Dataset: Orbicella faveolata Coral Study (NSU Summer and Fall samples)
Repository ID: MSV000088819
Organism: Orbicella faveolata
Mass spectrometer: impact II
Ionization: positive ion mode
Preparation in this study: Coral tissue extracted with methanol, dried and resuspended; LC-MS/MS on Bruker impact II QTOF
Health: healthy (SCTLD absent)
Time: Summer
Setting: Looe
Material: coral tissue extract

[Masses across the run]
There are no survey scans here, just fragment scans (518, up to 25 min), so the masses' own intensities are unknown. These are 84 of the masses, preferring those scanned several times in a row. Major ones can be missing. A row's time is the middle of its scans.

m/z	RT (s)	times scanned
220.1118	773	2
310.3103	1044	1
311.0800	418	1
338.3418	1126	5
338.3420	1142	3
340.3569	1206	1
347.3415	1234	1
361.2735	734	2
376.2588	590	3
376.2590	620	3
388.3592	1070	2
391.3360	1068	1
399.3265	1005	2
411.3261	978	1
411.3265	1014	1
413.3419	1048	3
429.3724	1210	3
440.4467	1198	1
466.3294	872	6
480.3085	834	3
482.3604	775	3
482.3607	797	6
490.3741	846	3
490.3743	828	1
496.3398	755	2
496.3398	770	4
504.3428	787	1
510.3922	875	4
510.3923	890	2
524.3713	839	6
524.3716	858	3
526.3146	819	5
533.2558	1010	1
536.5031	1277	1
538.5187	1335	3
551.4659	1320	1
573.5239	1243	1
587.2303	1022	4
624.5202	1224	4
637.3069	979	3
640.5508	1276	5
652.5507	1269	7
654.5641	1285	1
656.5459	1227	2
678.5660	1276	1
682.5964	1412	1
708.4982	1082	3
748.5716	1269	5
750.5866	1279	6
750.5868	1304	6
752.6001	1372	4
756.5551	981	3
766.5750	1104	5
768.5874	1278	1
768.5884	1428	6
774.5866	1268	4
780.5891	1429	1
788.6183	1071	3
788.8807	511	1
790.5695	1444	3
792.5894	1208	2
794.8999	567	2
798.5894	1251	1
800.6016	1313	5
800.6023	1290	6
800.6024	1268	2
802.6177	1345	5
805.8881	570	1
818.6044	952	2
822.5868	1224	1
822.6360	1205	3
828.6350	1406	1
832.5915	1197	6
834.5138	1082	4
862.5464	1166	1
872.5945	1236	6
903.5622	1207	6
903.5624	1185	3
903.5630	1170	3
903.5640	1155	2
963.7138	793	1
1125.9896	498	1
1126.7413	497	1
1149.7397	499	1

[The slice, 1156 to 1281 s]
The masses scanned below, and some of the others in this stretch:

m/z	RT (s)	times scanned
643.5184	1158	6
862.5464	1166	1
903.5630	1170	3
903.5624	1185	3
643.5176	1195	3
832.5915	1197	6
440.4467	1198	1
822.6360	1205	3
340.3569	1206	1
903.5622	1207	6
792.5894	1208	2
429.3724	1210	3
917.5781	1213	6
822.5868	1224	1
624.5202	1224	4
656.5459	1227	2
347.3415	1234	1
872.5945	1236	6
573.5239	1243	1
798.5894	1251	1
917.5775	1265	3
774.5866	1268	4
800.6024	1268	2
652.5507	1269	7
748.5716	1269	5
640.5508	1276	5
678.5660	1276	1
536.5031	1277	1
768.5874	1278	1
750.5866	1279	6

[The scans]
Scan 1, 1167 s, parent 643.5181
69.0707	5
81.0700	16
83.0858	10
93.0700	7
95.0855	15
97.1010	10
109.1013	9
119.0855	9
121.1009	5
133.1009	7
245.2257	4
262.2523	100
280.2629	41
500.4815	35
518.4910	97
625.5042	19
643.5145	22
Likely formula C36H71N2O5P ([M+H]+, ion C36H72N2O5P+). (p = 0.73).
Assigned peaks:
69.0707: C5H9+
81.0700: C6H9+
83.0858: C6H11+
93.0700: C7H9+
95.0855: C7H11+
97.1010: C7H13+
109.1013: C8H13+
119.0855: C9H11+
121.1009: C9H13+
133.1009: C10H13+
245.2257: C18H29+
262.2523: C18H32N+
280.2629: C18H34NO+
500.4815: C34H62NO+
518.4910: C34H64NO2+
625.5042: C36H70N2O4P+
643.5145: precursor
Ranked candidates for C36H71N2O5P [M+H]+:
0.57 CCCCCCCCCC=CCCC=CC(O)C(COP(=O)(O)CCN)NC(=O)CCCCCCCCCCCCCCC
0.43 not listed

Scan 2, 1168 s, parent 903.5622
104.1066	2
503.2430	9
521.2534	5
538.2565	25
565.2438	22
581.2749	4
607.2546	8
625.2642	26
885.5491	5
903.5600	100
Tentatively C=Cc1c(C)c2cc3nc(c4c5nc(cc6[nH]c(cc1[nH]2)c(C)c6CC)C(C)=C5C(=O)OC4(O)C(=O)OC)C(CCC(=O)OCC=C(C)CCCC(C)CCCC(C)CCCC(C)C)C3C or a related isomer (C55H74N4O7, [M+H]+). (p = 0.60). Class: Tetrapyrroles and derivatives.
Assigned peaks:
104.1066: C5H14NO+
565.2438: C33H33N4O5+
581.2749: C34H37N4O5+
607.2546: C35H35N4O6+
625.2642: C35H37N4O7+
885.5491: C55H73N4O6+
903.5600: precursor

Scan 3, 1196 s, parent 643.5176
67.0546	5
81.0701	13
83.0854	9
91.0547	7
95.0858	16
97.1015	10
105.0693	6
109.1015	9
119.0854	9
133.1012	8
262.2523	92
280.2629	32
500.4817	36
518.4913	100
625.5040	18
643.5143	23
Likely formula C36H71N2O5P ([M+H]+, ion C36H72N2O5P+). (p = 0.73).
Assigned peaks:
67.0546: C5H7+
81.0701: C6H9+
83.0854: C6H11+
91.0547: C7H7+
95.0858: C7H11+
97.1015: C7H13+
105.0693: C8H9+
109.1015: C8H13+
119.0854: C9H11+
133.1012: C10H13+
262.2523: C18H32N+
280.2629: C18H34NO+
500.4817: C34H62NO+
518.4913: C34H64NO2+
625.5040: C36H70N2O4P+
643.5143: precursor
Ranked candidates for C36H71N2O5P [M+H]+:
0.57 CCCCCCCCCC=CCCC=CC(O)C(COP(=O)(O)CCN)NC(=O)CCCCCCCCCCCCCCC
0.43 not listed

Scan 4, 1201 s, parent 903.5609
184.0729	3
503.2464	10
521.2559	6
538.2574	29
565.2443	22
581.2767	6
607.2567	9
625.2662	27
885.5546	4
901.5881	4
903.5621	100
Tentatively C=Cc1c(C)c2cc3nc(c4c5nc(cc6[nH]c(cc1[nH]2)c(C)c6CC)C(C)=C5C(=O)OC4(O)C(=O)OC)C(CCC(=O)OCC=C(C)CCCC(C)CCCC(C)CCCC(C)C)C3C or a related isomer (C55H74N4O7, [M+H]+). (p = 0.60).
Assigned peaks:
503.2464: C32H31N4O2+
565.2443: C33H33N4O5+
581.2767: C34H37N4O5+
607.2567: C35H35N4O6+
625.2662: C35H37N4O7+
885.5546: C55H73N4O6+
903.5621: precursor

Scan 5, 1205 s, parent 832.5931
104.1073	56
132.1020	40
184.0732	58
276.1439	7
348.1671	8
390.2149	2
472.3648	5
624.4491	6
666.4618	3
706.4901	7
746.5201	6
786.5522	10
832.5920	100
Precursor loses C2H6O to 786.5522. Small ions: 104.1073 C5H14NO+. Commonly read as 104.1073 (choline), though other structures fit. No formula scored well. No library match.

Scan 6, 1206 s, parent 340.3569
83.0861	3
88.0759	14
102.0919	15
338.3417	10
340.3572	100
Likely formula C22H45NO ([M+H]+, ion C22H46NO+). (p = 0.89).
Assigned peaks:
83.0861: C6H11+
88.0759: C4H10NO+
102.0919: C5H12NO+
340.3572: precursor
Ranked candidates for C22H45NO [M+H]+:
0.40 4-octadecylmorpholine, CCCCCCCCCCCCCCCCCCN1CCOCC1
0.29 Docosanamide, CCCCCCCCCCCCCCCCCCCCCC(N)=O
0.06 4-(16-methylheptadecyl)morpholine, CC(C)CCCCCCCCCCCCCCCN1CCOCC1
0.03 N-octadecylbutanamide, CCCCCCCCCCCCCCCCCCNC(=O)CCC
0.22 not listed

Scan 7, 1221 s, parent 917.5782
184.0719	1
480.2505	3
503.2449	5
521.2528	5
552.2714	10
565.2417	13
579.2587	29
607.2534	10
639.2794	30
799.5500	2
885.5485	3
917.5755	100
Likely formula C56H76N4O7 ([M+H]+, ion C56H77N4O7+). This scan alone may not settle the call. (p = 0.74).
Assigned peaks:
565.2417: C33H33N4O5+
579.2587: C34H35N4O5+
607.2534: C35H35N4O6+
639.2794: C36H39N4O7+
885.5485: C55H73N4O6+
917.5755: precursor
Ranked candidates for C56H76N4O7 [M+H]+:
0.29 C=Cc1c(C)c2cc3nc(c4c5nc(cc6[nH]c(cc1[nH]2)c(C)c6CC)C(C)=C5C(=O)OC4(OC)C(=O)OC)C(CCC(=O)OCC=C(C)CCCC(C)CCCC(C)CCCC(C)C)C3C
0.20 C=Cc1c2[nH]c(c1C)C=C1N=C(C(=C(O)C(=O)OC)C3=NC(=CC4=NC(=C2)C(C)=C4CC)C(C)=C3C(=O)OC)C(CCC(=O)OCC=C(C)CCCC(C)CCCC(C)CCCC(C)C)C1C
0.51 not listed

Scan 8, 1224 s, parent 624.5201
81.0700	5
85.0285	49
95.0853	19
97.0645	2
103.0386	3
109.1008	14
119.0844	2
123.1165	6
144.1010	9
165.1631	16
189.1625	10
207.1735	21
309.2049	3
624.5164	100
Tentative formulas, best first: C37H70NO6+ 0.78. If C37H70NO6+: assigned ions: 309.2049 C18H29O4+, 207.1735 C14H23O+, 165.1631 C12H21+, 123.1165 C9H15+, 109.1008 C8H13+, 103.0386 C4H7O3+, 97.0645 C6H9O+, 95.0853 C7H11+, 85.0285 C4H5O2+, 81.0700 C6H9+. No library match.

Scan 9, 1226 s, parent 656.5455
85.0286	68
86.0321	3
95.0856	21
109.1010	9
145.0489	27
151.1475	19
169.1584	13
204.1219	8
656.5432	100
Small ions: 151.1475 C11H19+, 109.1010 C8H13+, 95.0856 C7H11+, 85.0286 C4H5O2+. No formula scored well. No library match.

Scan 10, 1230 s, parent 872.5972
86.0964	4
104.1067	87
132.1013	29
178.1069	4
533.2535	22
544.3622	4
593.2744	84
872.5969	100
Best ion formula, uncertain: C54H82NO8+.
Assigned peaks:
86.0964: C5H12N+
104.1067: C5H14NO+
132.1013: C6H14NO2+
178.1069: C7H16NO4+
533.2535: C32H37O7+
544.3622: C32H50NO6+
872.5969: precursor

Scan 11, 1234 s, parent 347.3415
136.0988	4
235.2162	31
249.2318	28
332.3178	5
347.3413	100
Best ion formula, uncertain: C23H43N2+. This scan alone may not settle the call. (p = 0.69).
Assigned peaks:
136.0988: C8H12N2+•
235.2162: C15H27N2+
249.2318: C16H29N2+
332.3178: C22H40N2+•
347.3413: precursor

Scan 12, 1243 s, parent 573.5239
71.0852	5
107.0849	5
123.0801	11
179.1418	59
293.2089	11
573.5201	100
Small ions: 107.0849 C8H11+, 71.0852 C5H11+. No formula scored well. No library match.

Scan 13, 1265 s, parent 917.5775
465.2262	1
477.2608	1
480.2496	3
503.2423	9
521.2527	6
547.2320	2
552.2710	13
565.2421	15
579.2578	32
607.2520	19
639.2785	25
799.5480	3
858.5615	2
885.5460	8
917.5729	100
Likely formula C56H76N4O7 ([M+H]+, ion C56H77N4O7+). This scan alone may not settle the call. (p = 0.74).
Assigned peaks:
480.2496: C27H34N3O5+
547.2320: C33H31N4O4+
565.2421: C33H33N4O5+
579.2578: C34H35N4O5+
607.2520: C35H35N4O6+
639.2785: C36H39N4O7+
917.5729: precursor
Ranked candidates for C56H76N4O7 [M+H]+:
0.29 C=Cc1c(C)c2cc3nc(c4c5nc(cc6[nH]c(cc1[nH]2)c(C)c6CC)C(C)=C5C(=O)OC4(OC)C(=O)OC)C(CCC(=O)OCC=C(C)CCCC(C)CCCC(C)CCCC(C)C)C3C
0.20 C=Cc1c2[nH]c(c1C)C=C1N=C(C(=C(O)C(=O)OC)C3=NC(=CC4=NC(=C2)C(C)=C4CC)C(C)=C3C(=O)OC)C(CCC(=O)OCC=C(C)CCCC(C)CCCC(C)CCCC(C)C)C1C
0.51 not listed

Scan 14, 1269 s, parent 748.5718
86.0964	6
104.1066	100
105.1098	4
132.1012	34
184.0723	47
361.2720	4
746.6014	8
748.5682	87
Small ions: 104.1066 C5H14NO+, 86.0964 C5H12N+. Commonly read as 104.1066 (choline), though other structures fit. No formula scored well. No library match.

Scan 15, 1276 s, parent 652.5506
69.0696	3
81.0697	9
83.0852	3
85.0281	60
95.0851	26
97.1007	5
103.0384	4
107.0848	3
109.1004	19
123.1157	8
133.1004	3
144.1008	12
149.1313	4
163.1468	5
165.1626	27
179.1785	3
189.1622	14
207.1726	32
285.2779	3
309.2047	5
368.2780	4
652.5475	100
Likely formula C39H74NO6 ([M]+, ion C39H74NO6+). This scan alone may not settle the call. (p = 0.75).
Assigned peaks:
69.0696: C5H9+
81.0697: C6H9+
83.0852: C6H11+
85.0281: C4H5O2+
95.0851: C7H11+
97.1007: C7H13+
103.0384: C4H7O3+
107.0848: C8H11+
109.1004: C8H13+
133.1004: C10H13+
144.1008: C7H14NO2+
179.1785: C13H23+
285.2779: C18H37O2+
309.2047: C18H29O4+
368.2780: C21H38NO4+
652.5475: precursor

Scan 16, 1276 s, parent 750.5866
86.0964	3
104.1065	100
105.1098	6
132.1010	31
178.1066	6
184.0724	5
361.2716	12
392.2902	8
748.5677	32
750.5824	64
Likely formula C44H79NO8 ([M+H]+, ion C44H80NO8+). (p = 0.85).
Assigned peaks:
104.1065: C5H14NO+
132.1010: C6H14NO2+
178.1066: C7H16NO4+
361.2716: C23H37O3+
750.5824: precursor

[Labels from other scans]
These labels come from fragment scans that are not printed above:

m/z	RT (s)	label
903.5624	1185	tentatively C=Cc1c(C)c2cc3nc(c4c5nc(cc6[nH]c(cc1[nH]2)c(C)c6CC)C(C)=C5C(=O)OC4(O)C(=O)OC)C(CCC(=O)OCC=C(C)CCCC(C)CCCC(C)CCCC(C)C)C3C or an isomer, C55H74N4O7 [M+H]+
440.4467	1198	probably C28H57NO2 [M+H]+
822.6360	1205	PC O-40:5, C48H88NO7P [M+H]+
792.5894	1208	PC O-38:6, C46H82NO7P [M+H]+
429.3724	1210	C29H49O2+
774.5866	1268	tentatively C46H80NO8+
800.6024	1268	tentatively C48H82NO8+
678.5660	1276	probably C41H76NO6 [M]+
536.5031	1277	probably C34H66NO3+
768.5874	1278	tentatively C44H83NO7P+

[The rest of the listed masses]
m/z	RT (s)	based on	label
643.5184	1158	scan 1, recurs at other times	probably C36H71N2O5P [M+H]+ (perhaps background, or a peak's tail)
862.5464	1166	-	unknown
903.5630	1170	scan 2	tentatively C=Cc1c(C)c2cc3nc(c4c5nc(cc6[nH]c(cc1[nH]2)c(C)c6CC)C(C)=C5C(=O)OC4(O)C(=O)OC)C(CCC(=O)OCC=C(C)CCCC(C)CCCC(C)CCCC(C)C)C3C or an isomer, C55H74N4O7 [M+H]+
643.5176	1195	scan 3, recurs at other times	probably C36H71N2O5P [M+H]+ (perhaps background, or a peak's tail)
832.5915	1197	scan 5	unknown
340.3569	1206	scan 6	probably C22H45NO [M+H]+
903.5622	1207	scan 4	tentatively C=Cc1c(C)c2cc3nc(c4c5nc(cc6[nH]c(cc1[nH]2)c(C)c6CC)C(C)=C5C(=O)OC4(O)C(=O)OC)C(CCC(=O)OCC=C(C)CCCC(C)CCCC(C)CCCC(C)C)C3C or an isomer, C55H74N4O7 [M+H]+
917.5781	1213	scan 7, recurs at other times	probably C56H76N4O7 [M+H]+ (perhaps background, or a peak's tail)
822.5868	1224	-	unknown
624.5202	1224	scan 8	unknown
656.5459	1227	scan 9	unknown
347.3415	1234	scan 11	tentatively C23H43N2+
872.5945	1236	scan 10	tentatively C54H82NO8+
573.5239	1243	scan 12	unknown
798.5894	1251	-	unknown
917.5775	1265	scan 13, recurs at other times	probably C56H76N4O7 [M+H]+ (perhaps background, or a peak's tail)
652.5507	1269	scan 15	probably C39H74NO6 [M]+
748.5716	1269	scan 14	unknown
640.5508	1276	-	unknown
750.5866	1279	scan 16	probably C44H79NO8 [M+H]+